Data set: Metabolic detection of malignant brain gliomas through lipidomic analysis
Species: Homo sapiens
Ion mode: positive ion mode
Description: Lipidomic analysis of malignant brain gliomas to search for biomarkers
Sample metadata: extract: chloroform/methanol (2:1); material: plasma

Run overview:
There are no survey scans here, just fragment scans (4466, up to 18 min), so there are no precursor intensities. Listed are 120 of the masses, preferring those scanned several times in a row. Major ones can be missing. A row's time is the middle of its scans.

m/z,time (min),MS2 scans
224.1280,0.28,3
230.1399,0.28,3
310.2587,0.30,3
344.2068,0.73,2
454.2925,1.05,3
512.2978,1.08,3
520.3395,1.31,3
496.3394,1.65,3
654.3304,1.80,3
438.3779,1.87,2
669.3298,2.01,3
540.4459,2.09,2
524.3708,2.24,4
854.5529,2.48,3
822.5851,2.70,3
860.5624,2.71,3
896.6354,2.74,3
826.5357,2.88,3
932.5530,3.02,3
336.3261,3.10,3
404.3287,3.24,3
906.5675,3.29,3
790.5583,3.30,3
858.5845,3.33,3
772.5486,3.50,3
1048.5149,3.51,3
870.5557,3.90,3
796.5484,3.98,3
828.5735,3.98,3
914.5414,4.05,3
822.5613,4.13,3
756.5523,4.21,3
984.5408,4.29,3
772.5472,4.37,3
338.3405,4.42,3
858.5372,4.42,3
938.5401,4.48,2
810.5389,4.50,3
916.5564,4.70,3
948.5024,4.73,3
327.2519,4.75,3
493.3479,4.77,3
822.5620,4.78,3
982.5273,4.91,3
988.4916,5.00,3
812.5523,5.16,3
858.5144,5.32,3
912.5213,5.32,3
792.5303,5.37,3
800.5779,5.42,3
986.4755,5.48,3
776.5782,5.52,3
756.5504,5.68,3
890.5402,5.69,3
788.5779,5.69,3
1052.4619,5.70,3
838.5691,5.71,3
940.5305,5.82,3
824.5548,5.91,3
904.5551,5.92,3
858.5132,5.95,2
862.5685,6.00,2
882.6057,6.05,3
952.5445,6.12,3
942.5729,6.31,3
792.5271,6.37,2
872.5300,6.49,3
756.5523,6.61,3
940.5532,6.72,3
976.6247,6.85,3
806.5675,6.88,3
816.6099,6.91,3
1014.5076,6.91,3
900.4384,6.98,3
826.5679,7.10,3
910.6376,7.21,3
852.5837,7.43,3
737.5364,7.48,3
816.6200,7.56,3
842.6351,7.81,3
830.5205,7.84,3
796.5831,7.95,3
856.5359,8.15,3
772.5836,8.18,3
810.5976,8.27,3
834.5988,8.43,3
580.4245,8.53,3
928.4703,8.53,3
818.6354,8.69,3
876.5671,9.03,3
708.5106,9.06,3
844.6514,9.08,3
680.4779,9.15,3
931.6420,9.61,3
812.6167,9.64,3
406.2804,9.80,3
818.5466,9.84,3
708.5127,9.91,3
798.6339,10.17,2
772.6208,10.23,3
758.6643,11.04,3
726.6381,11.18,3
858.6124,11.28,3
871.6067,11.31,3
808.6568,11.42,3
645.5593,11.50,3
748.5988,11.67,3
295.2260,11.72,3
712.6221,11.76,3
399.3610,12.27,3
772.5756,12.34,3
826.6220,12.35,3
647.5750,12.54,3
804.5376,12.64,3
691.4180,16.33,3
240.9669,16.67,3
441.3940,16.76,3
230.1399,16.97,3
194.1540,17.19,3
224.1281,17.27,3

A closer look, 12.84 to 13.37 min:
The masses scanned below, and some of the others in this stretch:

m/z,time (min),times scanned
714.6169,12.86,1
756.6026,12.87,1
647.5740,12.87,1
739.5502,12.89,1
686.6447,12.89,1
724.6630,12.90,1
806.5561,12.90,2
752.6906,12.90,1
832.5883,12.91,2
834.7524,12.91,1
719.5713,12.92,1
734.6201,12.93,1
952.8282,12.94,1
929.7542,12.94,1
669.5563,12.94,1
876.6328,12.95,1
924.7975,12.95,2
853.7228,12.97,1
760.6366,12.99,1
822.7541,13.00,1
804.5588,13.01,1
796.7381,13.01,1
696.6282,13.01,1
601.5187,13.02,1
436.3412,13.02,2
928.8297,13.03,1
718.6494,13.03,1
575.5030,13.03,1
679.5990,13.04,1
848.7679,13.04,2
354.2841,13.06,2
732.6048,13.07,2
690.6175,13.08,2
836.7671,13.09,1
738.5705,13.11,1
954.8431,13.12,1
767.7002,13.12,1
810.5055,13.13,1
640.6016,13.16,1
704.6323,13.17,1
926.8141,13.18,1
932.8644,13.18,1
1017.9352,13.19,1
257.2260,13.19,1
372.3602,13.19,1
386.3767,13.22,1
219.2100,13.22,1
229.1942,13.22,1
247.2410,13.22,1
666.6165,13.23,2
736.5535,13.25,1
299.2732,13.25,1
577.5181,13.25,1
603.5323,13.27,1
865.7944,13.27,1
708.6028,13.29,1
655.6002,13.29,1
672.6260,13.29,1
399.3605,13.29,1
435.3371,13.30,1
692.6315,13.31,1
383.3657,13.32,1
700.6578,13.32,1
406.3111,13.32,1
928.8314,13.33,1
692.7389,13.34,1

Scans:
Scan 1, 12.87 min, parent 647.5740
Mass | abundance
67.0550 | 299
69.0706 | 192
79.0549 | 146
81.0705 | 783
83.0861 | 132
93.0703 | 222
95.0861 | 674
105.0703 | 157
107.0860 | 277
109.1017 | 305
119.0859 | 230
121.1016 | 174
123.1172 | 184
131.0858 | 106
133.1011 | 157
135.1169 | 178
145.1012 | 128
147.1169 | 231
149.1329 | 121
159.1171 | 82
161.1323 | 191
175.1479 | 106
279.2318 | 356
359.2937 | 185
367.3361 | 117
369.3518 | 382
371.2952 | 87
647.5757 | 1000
A weak lead: CE 18:3, C45H74O2, [M+H]+. (p = 0.58).
Peak formulas, by exact mass: m/z 647.5757 C45H75O2+ precursor; m/z 371.2952 C25H39O2+; m/z 369.3518 C27H45+; m/z 367.3361 C27H43+; m/z 359.2937 C24H39O2+; m/z 279.2318 C18H31O2+; m/z 175.1479 C13H19+; m/z 161.1323 C12H17+; m/z 159.1171 C12H15+; m/z 149.1329 C11H17+; m/z 147.1169 C11H15+; m/z 145.1012 C11H13+; m/z 135.1169 C10H15+; m/z 133.1011 C10H13+; m/z 131.0858 C10H11+; m/z 123.1172 C9H15+; m/z 121.1016 C9H13+; m/z 119.0859 C9H11+; m/z 109.1017 C8H13+; m/z 107.0860 C8H11+; m/z 105.0703 C8H9+; m/z 95.0861 C7H11+; m/z 93.0703 C7H9+; m/z 83.0861 C6H11+; m/z 81.0705 C6H9+; m/z 79.0549 C6H7+; m/z 69.0706 C5H9+; m/z 67.0550 C5H7+

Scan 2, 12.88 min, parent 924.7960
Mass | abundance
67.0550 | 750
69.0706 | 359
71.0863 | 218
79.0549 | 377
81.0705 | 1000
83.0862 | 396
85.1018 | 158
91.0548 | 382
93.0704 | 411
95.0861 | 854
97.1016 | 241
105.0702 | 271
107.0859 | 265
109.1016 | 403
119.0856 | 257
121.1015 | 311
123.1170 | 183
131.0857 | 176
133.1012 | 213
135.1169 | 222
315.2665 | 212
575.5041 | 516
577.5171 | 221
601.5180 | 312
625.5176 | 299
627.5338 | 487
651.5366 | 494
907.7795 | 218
triacylglycerol; TG 56:6; C59H102O6; [M+NH4]+.
Peak formulas, by exact mass: m/z 907.7795 C59H103O6+ loss of NH3; m/z 651.5366 C43H71O4+; m/z 627.5338 C41H71O4+; m/z 625.5176 C41H69O4+; m/z 601.5180 C39H69O4+; m/z 577.5171 C37H69O4+; m/z 575.5041 C37H67O4+; m/z 135.1169 C10H15+; m/z 133.1012 C10H13+; m/z 131.0857 C10H11+; m/z 123.1170 C9H15+; m/z 121.1015 C9H13+; m/z 119.0856 C9H11+; m/z 109.1016 C8H13+; m/z 107.0859 C8H11+; m/z 105.0702 C8H9+; m/z 97.1016 C7H13+; m/z 95.0861 C7H11+; m/z 93.0704 C7H9+; m/z 91.0548 C7H7+; m/z 85.1018 C6H13+; m/z 83.0862 C6H11+; m/z 81.0705 C6H9+; m/z 79.0549 C6H7+; m/z 71.0863 C5H11+; m/z 69.0706 C5H9+; m/z 67.0550 C5H7+

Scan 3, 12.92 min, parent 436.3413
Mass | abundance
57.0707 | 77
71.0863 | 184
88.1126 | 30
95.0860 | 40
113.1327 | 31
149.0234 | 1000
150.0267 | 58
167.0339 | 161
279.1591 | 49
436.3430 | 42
C26H46NO4+; most likely C26H42O4 as [M+NH4]+. No structure assigned. (p = 0.91). Class: Benzene and substituted derivatives.
Peak formulas, by exact mass: m/z 436.3430 C26H46NO4+ precursor; m/z 279.1591 C16H23O4+; m/z 167.0339 C8H7O4+; m/z 149.0234 C8H5O3+; m/z 71.0863 C5H11+; m/z 57.0707 C4H9+
Ranked candidates for C26H42O4 [M+NH4]+: Dinonyl phthalate, CCCCCCCCCOC(=O)c1ccccc1C(=O)OCCCCCCCCC 0.11; Octyl decyl phthalate, CCCCCCCCCCOC(=O)c1ccccc1C(=O)OCCCCCCCC 0.05; 1-O-heptyl 2-O-undecyl benzene-1,2-dicarboxylate, CCCCCCCCCCCOC(=O)c1ccccc1C(=O)OCCCCCCC 0.04; bis(2-ethylheptyl) benzene-1,2-dicarboxylate, CCCCCC(CC)COC(=O)c1ccccc1C(=O)OCC(CC)CCCCC 0.03; none of these 0.77

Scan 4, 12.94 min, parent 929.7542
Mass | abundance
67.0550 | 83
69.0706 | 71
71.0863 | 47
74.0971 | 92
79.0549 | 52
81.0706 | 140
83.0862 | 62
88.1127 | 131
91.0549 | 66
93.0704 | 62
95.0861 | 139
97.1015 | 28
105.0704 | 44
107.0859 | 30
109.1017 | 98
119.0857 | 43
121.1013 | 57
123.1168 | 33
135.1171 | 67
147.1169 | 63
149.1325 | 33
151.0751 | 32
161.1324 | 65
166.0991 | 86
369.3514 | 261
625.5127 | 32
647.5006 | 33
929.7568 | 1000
Elutes with scan 2, and together they fit one molecule, C59H102O6, as [M+NH4]+ there and [M+Na]+ here. So this ion is probably C59H102NaO6+.
Peak formulas, by exact mass: m/z 929.7568 C59H102NaO6+ precursor; m/z 166.0991 C10H14O2+•; m/z 161.1324 C12H17+; m/z 151.0751 C9H11O2+; m/z 149.1325 C11H17+; m/z 147.1169 C11H15+; m/z 135.1171 C10H15+; m/z 123.1168 C9H15+; m/z 121.1013 C9H13+; m/z 119.0857 C9H11+; m/z 109.1017 C8H13+; m/z 107.0859 C8H11+; m/z 105.0704 C8H9+; m/z 97.1015 C7H13+; m/z 95.0861 C7H11+; m/z 93.0704 C7H9+; m/z 91.0549 C7H7+; m/z 83.0862 C6H11+; m/z 81.0706 C6H9+; m/z 79.0549 C6H7+; m/z 71.0863 C5H11+; m/z 69.0706 C5H9+; m/z 67.0550 C5H7+

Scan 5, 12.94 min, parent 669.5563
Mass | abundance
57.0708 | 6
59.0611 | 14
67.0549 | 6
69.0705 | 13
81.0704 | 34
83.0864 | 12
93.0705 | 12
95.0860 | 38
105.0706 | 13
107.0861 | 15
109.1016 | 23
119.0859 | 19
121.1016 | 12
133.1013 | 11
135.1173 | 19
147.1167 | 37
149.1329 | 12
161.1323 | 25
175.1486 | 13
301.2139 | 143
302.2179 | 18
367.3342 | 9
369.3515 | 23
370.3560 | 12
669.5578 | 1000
Comes out with scan 1, and the two masses fit one molecule, C45H74O2, as [M+H]+ there and [M+Na]+ here. A weak lead: CE 18:3, C45H74O2, [M+Na]+. (p = 0.54).
Peak formulas, by exact mass: m/z 669.5578 C45H74NaO2+ precursor; m/z 301.2139 C18H30NaO2+; m/z 175.1486 C13H19+; m/z 161.1323 C12H17+; m/z 149.1329 C11H17+; m/z 147.1167 C11H15+; m/z 135.1173 C10H15+; m/z 133.1013 C10H13+; m/z 121.1016 C9H13+; m/z 119.0859 C9H11+; m/z 109.1016 C8H13+; m/z 107.0861 C8H11+; m/z 105.0706 C8H9+; m/z 95.0860 C7H11+; m/z 93.0705 C7H9+; m/z 83.0864 C6H11+; m/z 81.0704 C6H9+; m/z 69.0705 C5H9+; m/z 57.0708 C4H9+

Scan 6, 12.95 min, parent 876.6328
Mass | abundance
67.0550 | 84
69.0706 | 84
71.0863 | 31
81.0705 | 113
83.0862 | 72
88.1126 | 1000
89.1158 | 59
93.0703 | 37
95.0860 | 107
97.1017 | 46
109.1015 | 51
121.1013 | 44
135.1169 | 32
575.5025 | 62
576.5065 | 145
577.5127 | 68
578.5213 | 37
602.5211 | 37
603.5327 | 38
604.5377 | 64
By mass alone: 109.1015 C8H13+, 95.0860 C7H11+, 88.1126 C5H14N+, 83.0862 C6H11+, 81.0705 C6H9+, 69.0706 C5H9+, 67.0550 C5H7+. No formula scored well. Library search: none.

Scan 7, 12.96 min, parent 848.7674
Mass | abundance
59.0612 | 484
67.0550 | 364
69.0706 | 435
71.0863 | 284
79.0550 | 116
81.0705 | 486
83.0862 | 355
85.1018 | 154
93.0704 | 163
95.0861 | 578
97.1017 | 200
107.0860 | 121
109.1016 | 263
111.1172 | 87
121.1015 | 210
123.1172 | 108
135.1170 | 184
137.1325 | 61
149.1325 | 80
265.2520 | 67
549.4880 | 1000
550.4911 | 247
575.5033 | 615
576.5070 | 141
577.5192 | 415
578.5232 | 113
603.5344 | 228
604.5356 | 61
[M+NH4]+ of TG 50:2, C53H98O6 (rule-based lipid annotation).
Peak formulas, by exact mass: m/z 603.5344 C39H71O4+; m/z 577.5192 C37H69O4+; m/z 575.5033 C37H67O4+; m/z 549.4880 C35H65O4+; m/z 265.2520 C18H33O+; m/z 149.1325 C11H17+; m/z 137.1325 C10H17+; m/z 135.1170 C10H15+; m/z 123.1172 C9H15+; m/z 121.1015 C9H13+; m/z 111.1172 C8H15+; m/z 109.1016 C8H13+; m/z 107.0860 C8H11+; m/z 97.1017 C7H13+; m/z 95.0861 C7H11+; m/z 93.0704 C7H9+; m/z 85.1018 C6H13+; m/z 83.0862 C6H11+; m/z 81.0705 C6H9+; m/z 79.0550 C6H7+; m/z 71.0863 C5H11+; m/z 69.0706 C5H9+; m/z 67.0550 C5H7+

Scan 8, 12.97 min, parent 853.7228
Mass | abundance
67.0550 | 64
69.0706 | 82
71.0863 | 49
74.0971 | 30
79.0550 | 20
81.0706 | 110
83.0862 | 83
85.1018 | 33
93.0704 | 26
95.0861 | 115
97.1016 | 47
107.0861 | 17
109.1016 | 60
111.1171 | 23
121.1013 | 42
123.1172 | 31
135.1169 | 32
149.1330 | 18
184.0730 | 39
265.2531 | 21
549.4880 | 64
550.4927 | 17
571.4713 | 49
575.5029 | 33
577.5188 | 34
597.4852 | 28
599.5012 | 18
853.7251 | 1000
Appears at about the same time as scan 7, and the two masses fit one molecule, C53H98O6, as [M+NH4]+ there and [M+Na]+ here. Going by this scan only: By mass alone: 149.1330 C11H17+, 135.1169 C10H15+, 123.1172 C9H15+, 121.1013 C9H13+, 111.1171 C8H15+, 109.1016 C8H13+, 107.0861 C8H11+, 97.1016 C7H13+, 95.0861 C7H11+, 93.0704 C7H9+, 85.1018 C6H13+, 83.0862 C6H11+, 81.0706 C6H9+, 79.0550 C6H7+, 74.0971 C4H12N+, 71.0863 C5H11+, 69.0706 C5H9+, 67.0550 C5H7+. No formula scored well. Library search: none.

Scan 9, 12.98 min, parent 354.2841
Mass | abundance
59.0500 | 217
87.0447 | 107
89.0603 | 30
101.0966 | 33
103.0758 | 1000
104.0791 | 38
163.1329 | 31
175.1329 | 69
C17H40NO6+; most likely C17H36O6 as [M+NH4]+. No structure assigned. (p = 0.95). Class: Organooxygen compounds.
Peak formulas, by exact mass: m/z 175.1329 C9H19O3+; m/z 103.0758 C5H11O2+; m/z 87.0447 C4H7O2+; m/z 59.0500 C3H7O+
Ranked candidates for C17H36O6 [M+NH4]+: CCCCOCCOCCOCOCCOCCOCCCC 0.42; none of these 0.58

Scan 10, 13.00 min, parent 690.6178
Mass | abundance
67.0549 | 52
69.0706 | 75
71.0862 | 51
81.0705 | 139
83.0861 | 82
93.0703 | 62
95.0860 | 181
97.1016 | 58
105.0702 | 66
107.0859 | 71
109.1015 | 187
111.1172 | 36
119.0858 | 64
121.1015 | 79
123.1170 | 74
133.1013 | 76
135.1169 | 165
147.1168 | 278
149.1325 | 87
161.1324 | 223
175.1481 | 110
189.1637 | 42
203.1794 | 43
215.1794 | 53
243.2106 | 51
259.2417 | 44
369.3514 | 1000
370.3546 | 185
[M+NH4]+ of CE 20:4, C47H76O2 (rule-based lipid annotation).
Peak formulas, by exact mass: m/z 369.3514 C27H45+; m/z 259.2417 C19H31+; m/z 243.2106 C18H27+; m/z 215.1794 C16H23+; m/z 203.1794 C15H23+; m/z 189.1637 C14H21+; m/z 175.1481 C13H19+; m/z 161.1324 C12H17+; m/z 149.1325 C11H17+; m/z 147.1168 C11H15+; m/z 135.1169 C10H15+; m/z 133.1013 C10H13+; m/z 123.1170 C9H15+; m/z 121.1015 C9H13+; m/z 119.0858 C9H11+; m/z 109.1015 C8H13+; m/z 107.0859 C8H11+; m/z 105.0702 C8H9+; m/z 97.1016 C7H13+; m/z 95.0860 C7H11+; m/z 93.0703 C7H9+; m/z 83.0861 C6H11+; m/z 81.0705 C6H9+; m/z 71.0862 C5H11+; m/z 69.0706 C5H9+; m/z 67.0549 C5H7+

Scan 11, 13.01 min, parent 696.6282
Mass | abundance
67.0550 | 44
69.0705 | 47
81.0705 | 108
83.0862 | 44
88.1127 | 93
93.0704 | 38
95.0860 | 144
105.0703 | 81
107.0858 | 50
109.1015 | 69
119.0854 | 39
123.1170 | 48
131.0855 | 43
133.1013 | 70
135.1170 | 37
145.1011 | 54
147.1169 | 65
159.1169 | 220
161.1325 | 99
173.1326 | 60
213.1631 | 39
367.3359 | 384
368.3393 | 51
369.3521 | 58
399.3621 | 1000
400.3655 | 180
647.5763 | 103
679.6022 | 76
C46H82NO3+; most likely C46H78O3 as [M+NH4]+. No structure assigned. (p = 0.92). Class: Steroids and steroid derivatives.
Peak formulas, by exact mass: m/z 679.6022 C46H79O3+ loss of NH3; m/z 647.5763 C45H75O2+; m/z 399.3621 C28H47O+; m/z 369.3521 C27H45+; m/z 367.3359 C27H43+; m/z 173.1326 C13H17+; m/z 161.1325 C12H17+; m/z 159.1169 C12H15+; m/z 147.1169 C11H15+; m/z 145.1011 C11H13+; m/z 133.1013 C10H13+; m/z 131.0855 C10H11+; m/z 123.1170 C9H15+; m/z 109.1015 C8H13+; m/z 107.0858 C8H11+; m/z 105.0703 C8H9+; m/z 95.0860 C7H11+; m/z 83.0862 C6H11+; m/z 81.0705 C6H9+; m/z 69.0705 C5H9+; m/z 67.0550 C5H7+

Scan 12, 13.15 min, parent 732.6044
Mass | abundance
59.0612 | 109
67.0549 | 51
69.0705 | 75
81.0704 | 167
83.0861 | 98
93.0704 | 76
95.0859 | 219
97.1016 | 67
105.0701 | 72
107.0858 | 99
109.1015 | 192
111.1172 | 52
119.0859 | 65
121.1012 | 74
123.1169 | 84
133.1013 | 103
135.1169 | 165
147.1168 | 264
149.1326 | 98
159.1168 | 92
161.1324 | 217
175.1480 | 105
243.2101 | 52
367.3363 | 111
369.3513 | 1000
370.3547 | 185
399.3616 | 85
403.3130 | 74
The ion is C47H83KNO2+. Another ion of the same compound would help confirm this. (p = 0.93).
Peak formulas, by exact mass: m/z 399.3616 C28H47O+; m/z 369.3513 C27H45+; m/z 367.3363 C27H43+; m/z 243.2101 C18H27+; m/z 175.1480 C13H19+; m/z 161.1324 C12H17+; m/z 159.1168 C12H15+; m/z 149.1326 C11H17+; m/z 147.1168 C11H15+; m/z 135.1169 C10H15+; m/z 133.1013 C10H13+; m/z 123.1169 C9H15+; m/z 121.1012 C9H13+; m/z 119.0859 C9H11+; m/z 111.1172 C8H15+; m/z 109.1015 C8H13+; m/z 107.0858 C8H11+; m/z 105.0701 C8H9+; m/z 97.1016 C7H13+; m/z 95.0859 C7H11+; m/z 93.0704 C7H9+; m/z 83.0861 C6H11+; m/z 81.0704 C6H9+; m/z 69.0705 C5H9+; m/z 67.0549 C5H7+

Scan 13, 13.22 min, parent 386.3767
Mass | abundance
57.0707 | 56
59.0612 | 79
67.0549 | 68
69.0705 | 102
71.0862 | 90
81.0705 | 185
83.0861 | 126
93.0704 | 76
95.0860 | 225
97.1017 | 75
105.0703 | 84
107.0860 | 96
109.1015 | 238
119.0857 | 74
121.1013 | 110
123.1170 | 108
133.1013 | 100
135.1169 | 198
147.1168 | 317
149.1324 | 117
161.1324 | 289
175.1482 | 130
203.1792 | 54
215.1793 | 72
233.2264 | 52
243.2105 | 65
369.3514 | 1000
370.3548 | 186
The ion is C27H48N+. (p = 1.00). Class: Steroids and steroid derivatives.
Peak formulas, by exact mass: m/z 369.3514 C27H45+ loss of NH3; m/z 243.2105 C18H27+; m/z 233.2264 C17H29+; m/z 215.1793 C16H23+; m/z 203.1792 C15H23+; m/z 175.1482 C13H19+; m/z 161.1324 C12H17+; m/z 149.1324 C11H17+; m/z 147.1168 C11H15+; m/z 135.1169 C10H15+; m/z 133.1013 C10H13+; m/z 123.1170 C9H15+; m/z 121.1013 C9H13+; m/z 119.0857 C9H11+; m/z 109.1015 C8H13+; m/z 107.0860 C8H11+; m/z 105.0703 C8H9+; m/z 97.1017 C7H13+; m/z 95.0860 C7H11+; m/z 93.0704 C7H9+; m/z 83.0861 C6H11+; m/z 81.0705 C6H9+; m/z 71.0862 C5H11+; m/z 69.0705 C5H9+; m/z 67.0549 C5H7+; m/z 57.0707 C4H9+

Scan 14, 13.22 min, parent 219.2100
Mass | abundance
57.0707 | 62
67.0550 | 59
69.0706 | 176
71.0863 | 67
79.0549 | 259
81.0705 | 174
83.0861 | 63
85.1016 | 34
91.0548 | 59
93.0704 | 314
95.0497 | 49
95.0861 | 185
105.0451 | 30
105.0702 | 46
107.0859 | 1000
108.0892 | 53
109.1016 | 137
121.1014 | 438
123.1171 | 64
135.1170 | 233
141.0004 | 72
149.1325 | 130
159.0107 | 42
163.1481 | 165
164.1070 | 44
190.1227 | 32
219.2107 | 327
The ion is C16H27+. (p = 0.99).
Peak formulas, by exact mass: m/z 219.2107 C16H27+ precursor; m/z 163.1481 C12H19+ loss of C4H8; m/z 149.1325 C11H17+ loss of C5H10; m/z 135.1170 C10H15+ loss of C6H12; m/z 123.1171 C9H15+ loss of C7H12; m/z 121.1014 C9H13+ loss of C7H14; m/z 109.1016 C8H13+; m/z 107.0859 C8H11+; m/z 105.0702 C8H9+; m/z 95.0861 C7H11+; m/z 93.0704 C7H9+; m/z 91.0548 C7H7+; m/z 83.0861 C6H11+; m/z 81.0705 C6H9+; m/z 79.0549 C6H7+; m/z 71.0863 C5H11+; m/z 69.0706 C5H9+; m/z 67.0550 C5H7+; m/z 57.0707 C4H9+

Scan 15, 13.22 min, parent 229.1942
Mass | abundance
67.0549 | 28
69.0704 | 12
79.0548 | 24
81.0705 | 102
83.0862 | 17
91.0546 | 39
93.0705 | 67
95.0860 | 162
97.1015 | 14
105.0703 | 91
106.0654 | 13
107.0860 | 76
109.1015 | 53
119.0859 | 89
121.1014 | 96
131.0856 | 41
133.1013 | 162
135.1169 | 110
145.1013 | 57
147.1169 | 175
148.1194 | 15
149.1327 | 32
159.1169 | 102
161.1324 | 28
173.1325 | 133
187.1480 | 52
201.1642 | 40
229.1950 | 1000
The ion is C17H25+. (p = 0.99).
Peak formulas, by exact mass: m/z 229.1950 C17H25+ precursor; m/z 201.1642 C15H21+ loss of C2H4; m/z 187.1480 C14H19+ loss of C3H6; m/z 173.1325 C13H17+ loss of C4H8; m/z 161.1324 C12H17+ loss of C5H8; m/z 159.1169 C12H15+ loss of C5H10; m/z 149.1327 C11H17+ loss of C6H8; m/z 147.1169 C11H15+ loss of C6H10; m/z 145.1013 C11H13+ loss of C6H12; m/z 135.1169 C10H15+ loss of C7H10; m/z 133.1013 C10H13+ loss of C7H12; m/z 131.0856 C10H11+ loss of C7H14; m/z 121.1014 C9H13+; m/z 119.0859 C9H11+; m/z 109.1015 C8H13+; m/z 107.0860 C8H11+; m/z 105.0703 C8H9+; m/z 97.1015 C7H13+; m/z 95.0860 C7H11+; m/z 93.0705 C7H9+; m/z 91.0546 C7H7+; m/z 83.0862 C6H11+; m/z 81.0705 C6H9+; m/z 79.0548 C6H7+; m/z 69.0704 C5H9+; m/z 67.0549 C5H7+

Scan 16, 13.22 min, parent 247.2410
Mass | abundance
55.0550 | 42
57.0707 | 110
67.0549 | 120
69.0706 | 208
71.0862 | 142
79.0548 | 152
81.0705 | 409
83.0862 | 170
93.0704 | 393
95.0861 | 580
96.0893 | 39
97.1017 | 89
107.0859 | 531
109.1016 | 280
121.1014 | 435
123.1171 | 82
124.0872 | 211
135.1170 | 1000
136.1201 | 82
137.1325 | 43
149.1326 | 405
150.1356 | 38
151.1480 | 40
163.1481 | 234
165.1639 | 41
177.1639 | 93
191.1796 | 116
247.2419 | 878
The ion is C18H31+. (p = 1.00).
Peak formulas, by exact mass: m/z 247.2419 C18H31+ precursor; m/z 191.1796 C14H23+ loss of C4H8; m/z 177.1639 C13H21+ loss of C5H10; m/z 165.1639 C12H21+ loss of C6H10; m/z 163.1481 C12H19+ loss of C6H12; m/z 151.1480 C11H19+ loss of C7H12; m/z 149.1326 C11H17+ loss of C7H14; m/z 137.1325 C10H17+; m/z 135.1170 C10H15+; m/z 123.1171 C9H15+; m/z 121.1014 C9H13+; m/z 109.1016 C8H13+; m/z 107.0859 C8H11+; m/z 97.1017 C7H13+; m/z 95.0861 C7H11+; m/z 93.0704 C7H9+; m/z 83.0862 C6H11+; m/z 81.0705 C6H9+; m/z 79.0548 C6H7+; m/z 71.0862 C5H11+; m/z 69.0706 C5H9+; m/z 67.0549 C5H7+; m/z 57.0707 C4H9+; m/z 55.0550 C4H7+

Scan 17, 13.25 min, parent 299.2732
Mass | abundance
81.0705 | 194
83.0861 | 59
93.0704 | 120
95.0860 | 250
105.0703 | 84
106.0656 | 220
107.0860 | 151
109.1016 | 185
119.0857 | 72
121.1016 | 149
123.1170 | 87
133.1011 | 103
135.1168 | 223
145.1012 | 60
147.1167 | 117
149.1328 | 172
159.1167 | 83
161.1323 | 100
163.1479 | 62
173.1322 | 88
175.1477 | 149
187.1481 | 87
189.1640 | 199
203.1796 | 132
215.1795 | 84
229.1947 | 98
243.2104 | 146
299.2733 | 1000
The ion is C22H35+. (p = 0.98).
Peak formulas, by exact mass: m/z 299.2733 C22H35+ precursor; m/z 243.2104 C18H27+ loss of C4H8; m/z 229.1947 C17H25+ loss of C5H10; m/z 215.1795 C16H23+ loss of C6H12; m/z 203.1796 C15H23+ loss of C7H12; m/z 189.1640 C14H21+; m/z 187.1481 C14H19+; m/z 175.1477 C13H19+; m/z 173.1322 C13H17+; m/z 163.1479 C12H19+; m/z 161.1323 C12H17+; m/z 159.1167 C12H15+; m/z 149.1328 C11H17+; m/z 147.1167 C11H15+; m/z 145.1012 C11H13+; m/z 135.1168 C10H15+; m/z 133.1011 C10H13+; m/z 123.1170 C9H15+; m/z 121.1016 C9H13+; m/z 119.0857 C9H11+; m/z 109.1016 C8H13+; m/z 107.0860 C8H11+; m/z 105.0703 C8H9+; m/z 95.0860 C7H11+; m/z 93.0704 C7H9+; m/z 83.0861 C6H11+; m/z 81.0705 C6H9+

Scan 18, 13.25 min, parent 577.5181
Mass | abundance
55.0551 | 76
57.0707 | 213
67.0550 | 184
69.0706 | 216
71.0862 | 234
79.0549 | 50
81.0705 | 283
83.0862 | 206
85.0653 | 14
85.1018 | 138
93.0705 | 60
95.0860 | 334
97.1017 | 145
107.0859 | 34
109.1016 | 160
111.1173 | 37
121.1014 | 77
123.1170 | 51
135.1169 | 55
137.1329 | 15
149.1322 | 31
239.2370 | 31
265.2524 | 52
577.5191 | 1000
The ion is C37H69O4+. (p = 1.00). Class: Glycerolipids.
Peak formulas, by exact mass: m/z 577.5191 C37H69O4+ precursor; m/z 265.2524 C18H33O+; m/z 239.2370 C16H31O+; m/z 149.1322 C11H17+; m/z 137.1329 C10H17+; m/z 135.1169 C10H15+; m/z 123.1170 C9H15+; m/z 121.1014 C9H13+; m/z 111.1173 C8H15+; m/z 109.1016 C8H13+; m/z 107.0859 C8H11+; m/z 97.1017 C7H13+; m/z 95.0860 C7H11+; m/z 93.0705 C7H9+; m/z 85.1018 C6H13+; m/z 85.0653 C5H9O+; m/z 83.0862 C6H11+; m/z 81.0705 C6H9+; m/z 79.0549 C6H7+; m/z 71.0862 C5H11+; m/z 69.0706 C5H9+; m/z 67.0550 C5H7+; m/z 57.0707 C4H9+; m/z 55.0551 C4H7+

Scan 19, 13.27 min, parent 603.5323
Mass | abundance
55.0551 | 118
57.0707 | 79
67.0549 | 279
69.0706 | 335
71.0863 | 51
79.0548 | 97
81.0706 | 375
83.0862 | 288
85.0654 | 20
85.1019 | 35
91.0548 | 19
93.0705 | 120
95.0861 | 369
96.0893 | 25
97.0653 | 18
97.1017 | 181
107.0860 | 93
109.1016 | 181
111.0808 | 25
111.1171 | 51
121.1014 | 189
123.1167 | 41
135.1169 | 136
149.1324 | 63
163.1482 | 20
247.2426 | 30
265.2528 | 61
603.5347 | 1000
C39H71O4+; most likely C39H72O5 as [M+H-H2O]+. No structure assigned. (p = 0.95). Class: Glycerolipids.
Peak formulas, by exact mass: m/z 603.5347 C39H71O4+ precursor; m/z 265.2528 C18H33O+; m/z 247.2426 C18H31+; m/z 163.1482 C12H19+; m/z 149.1324 C11H17+; m/z 135.1169 C10H15+; m/z 123.1167 C9H15+; m/z 121.1014 C9H13+; m/z 111.1171 C8H15+; m/z 111.0808 C7H11O+; m/z 109.1016 C8H13+; m/z 107.0860 C8H11+; m/z 97.1017 C7H13+; m/z 97.0653 C6H9O+; m/z 95.0861 C7H11+; m/z 93.0705 C7H9+; m/z 91.0548 C7H7+; m/z 85.1019 C6H13+; m/z 85.0654 C5H9O+; m/z 83.0862 C6H11+; m/z 81.0706 C6H9+; m/z 79.0548 C6H7+; m/z 71.0863 C5H11+; m/z 69.0706 C5H9+; m/z 67.0549 C5H7+; m/z 57.0707 C4H9+; m/z 55.0551 C4H7+

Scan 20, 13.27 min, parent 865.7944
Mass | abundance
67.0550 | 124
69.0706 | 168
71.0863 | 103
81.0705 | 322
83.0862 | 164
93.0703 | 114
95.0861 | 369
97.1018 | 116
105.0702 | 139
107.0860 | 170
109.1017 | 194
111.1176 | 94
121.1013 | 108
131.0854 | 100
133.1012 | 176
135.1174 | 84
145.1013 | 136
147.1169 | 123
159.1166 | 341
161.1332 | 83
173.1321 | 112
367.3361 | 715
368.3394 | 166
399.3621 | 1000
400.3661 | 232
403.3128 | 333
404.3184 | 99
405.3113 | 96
The ion is C53H105N2O6+. Another ion of the same compound would help confirm this. (p = 0.91).
Peak formulas, by exact mass: m/z 405.3113 C24H41N2O3+; m/z 367.3361 C27H43+; m/z 173.1321 C13H17+; m/z 161.1332 C12H17+; m/z 159.1166 C12H15+; m/z 147.1169 C11H15+; m/z 145.1013 C11H13+; m/z 135.1174 C10H15+; m/z 133.1012 C10H13+; m/z 131.0854 C10H11+; m/z 121.1013 C9H13+; m/z 111.1176 C8H15+; m/z 109.1017 C8H13+; m/z 107.0860 C8H11+; m/z 105.0702 C8H9+; m/z 97.1018 C7H13+; m/z 95.0861 C7H11+; m/z 93.0703 C7H9+; m/z 83.0862 C6H11+; m/z 81.0705 C6H9+; m/z 71.0863 C5H11+; m/z 69.0706 C5H9+; m/z 67.0550 C5H7+

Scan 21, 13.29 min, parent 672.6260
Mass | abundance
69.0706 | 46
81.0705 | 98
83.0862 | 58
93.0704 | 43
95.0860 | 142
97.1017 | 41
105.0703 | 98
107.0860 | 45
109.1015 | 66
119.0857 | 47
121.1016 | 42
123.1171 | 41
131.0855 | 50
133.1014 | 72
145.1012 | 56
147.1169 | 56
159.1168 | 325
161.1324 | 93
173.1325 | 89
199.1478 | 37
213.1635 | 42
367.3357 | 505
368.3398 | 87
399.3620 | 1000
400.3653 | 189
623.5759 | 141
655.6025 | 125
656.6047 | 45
C44H82NO3+; most likely C44H78O3 as [M+NH4]+. No structure assigned. (p = 0.99). Class: Steroids and steroid derivatives.
Peak formulas, by exact mass: m/z 655.6025 C44H79O3+ loss of NH3; m/z 623.5759 C43H75O2+; m/z 399.3620 C28H47O+; m/z 367.3357 C27H43+; m/z 213.1635 C16H21+; m/z 173.1325 C13H17+; m/z 161.1324 C12H17+; m/z 159.1168 C12H15+; m/z 147.1169 C11H15+; m/z 145.1012 C11H13+; m/z 133.1014 C10H13+; m/z 131.0855 C10H11+; m/z 123.1171 C9H15+; m/z 121.1016 C9H13+; m/z 119.0857 C9H11+; m/z 109.1015 C8H13+; m/z 107.0860 C8H11+; m/z 105.0703 C8H9+; m/z 97.1017 C7H13+; m/z 95.0860 C7H11+; m/z 93.0704 C7H9+; m/z 83.0862 C6H11+; m/z 81.0705 C6H9+; m/z 69.0706 C5H9+
Ranked candidates for C44H78O3 [M+NH4]+: CCCCCCCCCCCCCCCC(=O)OC1CCC2(C)C(=CC(OC)C3C2CCC2(C)C(C(C)CCCC(C)C)CCC32)C1 (in silico) 0.11; CCCCCCCCCCCCCCCC(=O)OC1C=C2C(OC)CC3C(CCC4(C)C(C(C)CCCC(C)C)CCC34)C2(C)CC1 (in silico) 0.03; none of these 0.86

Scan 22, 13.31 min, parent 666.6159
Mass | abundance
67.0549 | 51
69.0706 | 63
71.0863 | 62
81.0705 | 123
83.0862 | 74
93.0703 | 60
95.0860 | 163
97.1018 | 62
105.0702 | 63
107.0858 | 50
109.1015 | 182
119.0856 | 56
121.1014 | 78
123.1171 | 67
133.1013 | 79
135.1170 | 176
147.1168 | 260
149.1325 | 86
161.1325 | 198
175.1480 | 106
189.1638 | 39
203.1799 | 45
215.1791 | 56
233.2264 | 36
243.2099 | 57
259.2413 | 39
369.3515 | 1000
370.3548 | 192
Fragments are those of a cholesteryl ester. Mass fits CE 18:2, C45H76O2, as [M+NH4]+.
Peak formulas, by exact mass: m/z 369.3515 C27H45+; m/z 243.2099 C18H27+; m/z 215.1791 C16H23+; m/z 203.1799 C15H23+; m/z 175.1480 C13H19+; m/z 161.1325 C12H17+; m/z 149.1325 C11H17+; m/z 147.1168 C11H15+; m/z 135.1170 C10H15+; m/z 133.1013 C10H13+; m/z 123.1171 C9H15+; m/z 121.1014 C9H13+; m/z 119.0856 C9H11+; m/z 109.1015 C8H13+; m/z 107.0858 C8H11+; m/z 105.0702 C8H9+; m/z 97.1018 C7H13+; m/z 95.0860 C7H11+; m/z 93.0703 C7H9+; m/z 83.0862 C6H11+; m/z 81.0705 C6H9+; m/z 71.0863 C5H11+; m/z 69.0706 C5H9+; m/z 67.0549 C5H7+

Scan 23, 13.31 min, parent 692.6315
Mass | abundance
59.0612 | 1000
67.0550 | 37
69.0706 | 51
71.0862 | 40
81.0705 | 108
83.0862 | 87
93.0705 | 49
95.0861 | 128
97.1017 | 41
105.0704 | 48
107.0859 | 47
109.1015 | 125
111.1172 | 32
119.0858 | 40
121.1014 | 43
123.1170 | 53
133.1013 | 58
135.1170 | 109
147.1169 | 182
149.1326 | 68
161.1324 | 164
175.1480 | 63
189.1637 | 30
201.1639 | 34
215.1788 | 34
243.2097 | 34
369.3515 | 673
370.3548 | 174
Lipid: CE 20:3 (C47H78O2, [M+NH4]+).
Peak formulas, by exact mass: m/z 369.3515 C27H45+; m/z 175.1480 C13H19+; m/z 161.1324 C12H17+; m/z 149.1326 C11H17+; m/z 147.1169 C11H15+; m/z 135.1170 C10H15+; m/z 133.1013 C10H13+; m/z 123.1170 C9H15+; m/z 121.1014 C9H13+; m/z 119.0858 C9H11+; m/z 109.1015 C8H13+; m/z 107.0859 C8H11+; m/z 105.0704 C8H9+; m/z 97.1017 C7H13+; m/z 95.0861 C7H11+; m/z 93.0705 C7H9+; m/z 83.0862 C6H11+; m/z 81.0705 C6H9+; m/z 71.0862 C5H11+; m/z 69.0706 C5H9+

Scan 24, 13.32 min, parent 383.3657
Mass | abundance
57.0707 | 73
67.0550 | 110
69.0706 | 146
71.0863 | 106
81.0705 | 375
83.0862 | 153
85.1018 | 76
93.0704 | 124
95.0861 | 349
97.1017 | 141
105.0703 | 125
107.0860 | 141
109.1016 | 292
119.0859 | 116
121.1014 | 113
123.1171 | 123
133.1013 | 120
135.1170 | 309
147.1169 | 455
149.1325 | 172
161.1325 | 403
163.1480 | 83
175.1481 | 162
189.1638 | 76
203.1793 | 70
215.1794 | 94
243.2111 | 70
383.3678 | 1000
The ion is C28H47+. (p = 1.00). Class: Steroids and steroid derivatives.
Peak formulas, by exact mass: m/z 383.3678 C28H47+ precursor; m/z 243.2111 C18H27+; m/z 215.1794 C16H23+; m/z 203.1793 C15H23+; m/z 189.1638 C14H21+; m/z 175.1481 C13H19+; m/z 163.1480 C12H19+; m/z 161.1325 C12H17+; m/z 149.1325 C11H17+; m/z 147.1169 C11H15+; m/z 135.1170 C10H15+; m/z 133.1013 C10H13+; m/z 123.1171 C9H15+; m/z 121.1014 C9H13+; m/z 119.0859 C9H11+; m/z 109.1016 C8H13+; m/z 107.0860 C8H11+; m/z 105.0703 C8H9+; m/z 97.1017 C7H13+; m/z 95.0861 C7H11+; m/z 93.0704 C7H9+; m/z 85.1018 C6H13+; m/z 83.0862 C6H11+; m/z 81.0705 C6H9+; m/z 71.0863 C5H11+; m/z 69.0706 C5H9+; m/z 67.0550 C5H7+; m/z 57.0707 C4H9+
Ranked candidates: Campesterol, CC(C)C(C)CCC(C)C1CCC2C3CC=C4CC(O)CCC4(C)C3CCC12C as [M+H-H2O]+ 0.26; 6alpha-hydroxycampestanol, CC(C)C(C)CCC(C)C1CCC2C3CC(O)C4CC(O)CCC4(C)C3CCC12C as [M+H-2H2O]+ 0.04; none of these 0.70

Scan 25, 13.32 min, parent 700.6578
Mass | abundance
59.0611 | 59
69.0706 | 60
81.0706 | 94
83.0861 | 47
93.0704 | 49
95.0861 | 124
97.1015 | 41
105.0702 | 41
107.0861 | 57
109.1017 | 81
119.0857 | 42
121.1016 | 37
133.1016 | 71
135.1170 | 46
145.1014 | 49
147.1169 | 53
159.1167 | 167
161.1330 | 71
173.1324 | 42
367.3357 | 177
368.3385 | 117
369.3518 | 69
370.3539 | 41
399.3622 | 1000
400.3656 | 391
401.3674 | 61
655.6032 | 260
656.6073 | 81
C46H86NO3+; most likely C46H82O3 as [M+NH4]+. No structure assigned. (p = 0.94). Class: Steroids and steroid derivatives.
Peak formulas, by exact mass: m/z 655.6032 C44H79O3+ loss of C2H7N; m/z 399.3622 C28H47O+; m/z 369.3518 C27H45+; m/z 367.3357 C27H43+; m/z 173.1324 C13H17+; m/z 161.1330 C12H17+; m/z 159.1167 C12H15+; m/z 147.1169 C11H15+; m/z 145.1014 C11H13+; m/z 135.1170 C10H15+; m/z 133.1016 C10H13+; m/z 119.0857 C9H11+; m/z 109.1017 C8H13+; m/z 107.0861 C8H11+; m/z 105.0702 C8H9+; m/z 97.1015 C7H13+; m/z 95.0861 C7H11+; m/z 93.0704 C7H9+; m/z 83.0861 C6H11+; m/z 81.0706 C6H9+; m/z 69.0706 C5H9+

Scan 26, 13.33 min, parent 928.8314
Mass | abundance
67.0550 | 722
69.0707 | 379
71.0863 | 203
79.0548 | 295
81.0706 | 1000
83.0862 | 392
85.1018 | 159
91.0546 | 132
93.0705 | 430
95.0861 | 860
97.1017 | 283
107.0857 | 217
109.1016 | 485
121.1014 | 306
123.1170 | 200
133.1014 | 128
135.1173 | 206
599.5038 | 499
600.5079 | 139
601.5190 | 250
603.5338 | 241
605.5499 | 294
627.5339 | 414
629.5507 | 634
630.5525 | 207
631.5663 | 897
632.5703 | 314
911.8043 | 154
Lipid: TG 56:4 (C59H106O6, [M+NH4]+). Sum composition; the individual chains are not resolved.
Peak formulas, by exact mass: m/z 911.8043 C59H107O6+ loss of NH3; m/z 631.5663 C41H75O4+; m/z 629.5507 C41H73O4+; m/z 627.5339 C41H71O4+; m/z 605.5499 C39H73O4+; m/z 603.5338 C39H71O4+; m/z 601.5190 C39H69O4+; m/z 599.5038 C39H67O4+; m/z 135.1173 C10H15+; m/z 133.1014 C10H13+; m/z 123.1170 C9H15+; m/z 121.1014 C9H13+; m/z 109.1016 C8H13+; m/z 107.0857 C8H11+; m/z 97.1017 C7H13+; m/z 95.0861 C7H11+; m/z 93.0705 C7H9+; m/z 91.0546 C7H7+; m/z 85.1018 C6H13+; m/z 83.0862 C6H11+; m/z 81.0706 C6H9+; m/z 79.0548 C6H7+; m/z 71.0863 C5H11+; m/z 69.0707 C5H9+; m/z 67.0550 C5H7+

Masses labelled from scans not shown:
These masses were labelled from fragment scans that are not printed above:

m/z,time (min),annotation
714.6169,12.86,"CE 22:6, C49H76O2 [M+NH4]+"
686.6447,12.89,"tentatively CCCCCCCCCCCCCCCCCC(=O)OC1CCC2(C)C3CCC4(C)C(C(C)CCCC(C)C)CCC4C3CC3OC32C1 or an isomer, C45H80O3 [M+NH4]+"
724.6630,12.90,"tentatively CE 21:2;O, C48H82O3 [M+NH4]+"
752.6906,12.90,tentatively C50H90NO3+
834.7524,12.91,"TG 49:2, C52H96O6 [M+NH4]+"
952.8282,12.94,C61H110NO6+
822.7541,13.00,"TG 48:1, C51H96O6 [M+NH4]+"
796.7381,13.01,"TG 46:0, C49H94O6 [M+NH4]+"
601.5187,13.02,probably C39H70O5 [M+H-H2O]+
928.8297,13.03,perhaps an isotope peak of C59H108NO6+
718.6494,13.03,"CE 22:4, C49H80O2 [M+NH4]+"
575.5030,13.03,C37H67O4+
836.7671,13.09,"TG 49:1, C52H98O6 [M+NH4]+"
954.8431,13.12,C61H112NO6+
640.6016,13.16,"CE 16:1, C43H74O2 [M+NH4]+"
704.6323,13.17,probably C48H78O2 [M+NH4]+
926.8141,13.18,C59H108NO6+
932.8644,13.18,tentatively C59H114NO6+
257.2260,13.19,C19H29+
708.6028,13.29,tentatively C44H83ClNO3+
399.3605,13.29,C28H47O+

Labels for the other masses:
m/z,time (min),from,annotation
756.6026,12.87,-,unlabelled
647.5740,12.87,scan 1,"tentatively CE 18:3, C45H74O2 [M+H]+"
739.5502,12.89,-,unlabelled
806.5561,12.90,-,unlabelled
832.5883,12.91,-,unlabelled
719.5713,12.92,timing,probably [M+Na]+ of the molecule that gives 714.6169 (CE 22:6)
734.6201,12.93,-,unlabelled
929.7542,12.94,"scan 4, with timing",probably [M+Na]+ of the molecule that gives 924.7975 (TG 56:6)
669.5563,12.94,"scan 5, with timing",probably [M+Na]+ of the molecule that gives 647.5740 (tentatively CE 18:3)
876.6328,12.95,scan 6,unlabelled
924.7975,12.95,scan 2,"TG 56:6, C59H102O6 [M+NH4]+"
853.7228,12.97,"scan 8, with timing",probably [M+Na]+ of the molecule that gives 848.7679 (TG 50:2)
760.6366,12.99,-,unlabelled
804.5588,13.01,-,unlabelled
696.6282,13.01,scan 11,probably C46H78O3 [M+NH4]+
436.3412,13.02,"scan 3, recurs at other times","probably C26H42O4 [M+NH4]+ (perhaps background, or a peak's tail)"
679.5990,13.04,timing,probably [M+H]+ of the molecule that gives 696.6282 (C46H78O3)
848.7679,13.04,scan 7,"TG 50:2, C53H98O6 [M+NH4]+"
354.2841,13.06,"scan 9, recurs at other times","probably C17H36O6 [M+NH4]+ (perhaps background, or a peak's tail)"
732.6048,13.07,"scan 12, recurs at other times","probably C47H83KNO2+ (perhaps background, or a peak's tail)"
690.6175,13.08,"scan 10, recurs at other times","CE 20:4, C47H76O2 [M+NH4]+ (perhaps background, or a peak's tail)"
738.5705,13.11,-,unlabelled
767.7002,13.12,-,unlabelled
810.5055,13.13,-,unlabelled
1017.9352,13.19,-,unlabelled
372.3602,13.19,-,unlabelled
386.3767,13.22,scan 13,C27H48N+
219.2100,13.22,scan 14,C16H27+
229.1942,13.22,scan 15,C17H25+
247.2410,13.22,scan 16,C18H31+
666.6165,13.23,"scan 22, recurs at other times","CE 18:2, C45H76O2 [M+NH4]+ (perhaps background, or a peak's tail)"
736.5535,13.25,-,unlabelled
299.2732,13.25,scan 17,C22H35+
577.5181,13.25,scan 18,C37H69O4+
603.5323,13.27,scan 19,probably C39H72O5 [M+H-H2O]+
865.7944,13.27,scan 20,probably C53H105N2O6+
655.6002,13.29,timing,probably [M+H]+ of the molecule that gives 672.6260 (C44H78O3)
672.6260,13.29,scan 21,probably C44H78O3 [M+NH4]+
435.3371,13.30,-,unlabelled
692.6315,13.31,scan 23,"CE 20:3, C47H78O2 [M+NH4]+"
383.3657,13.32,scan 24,C28H47+
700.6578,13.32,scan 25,probably C46H82O3 [M+NH4]+
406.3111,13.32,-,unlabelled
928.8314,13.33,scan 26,"TG 56:4, C59H106O6 [M+NH4]+"
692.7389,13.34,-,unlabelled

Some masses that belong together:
- At 12.86 min, 2 masses probably come from one molecule, CE 22:6 (C49H76O2): 714.6169 [M+NH4]+ and 719.5713 [M+Na]+.
- At 12.87 min, 2 masses probably come from one molecule, tentatively CE 18:3 (C45H74O2): 647.5740 [M+H]+ and 669.5563 [M+Na]+.
- At 12.95 min, 2 masses probably come from one molecule, TG 56:6 (C59H102O6): 924.7975 [M+NH4]+ and 929.7542 [M+Na]+.
- At 13.01 min, 2 masses probably come from one molecule, C46H78O3: 696.6282 [M+NH4]+ and 679.5990 [M+H]+.
- At 13.04 min, 2 masses probably come from one molecule, TG 50:2 (C53H98O6): 848.7679 [M+NH4]+ and 853.7228 [M+Na]+.
- At 13.29 min, 2 masses probably come from one molecule, C44H78O3: 672.6260 [M+NH4]+ and 655.6002 [M+H]+.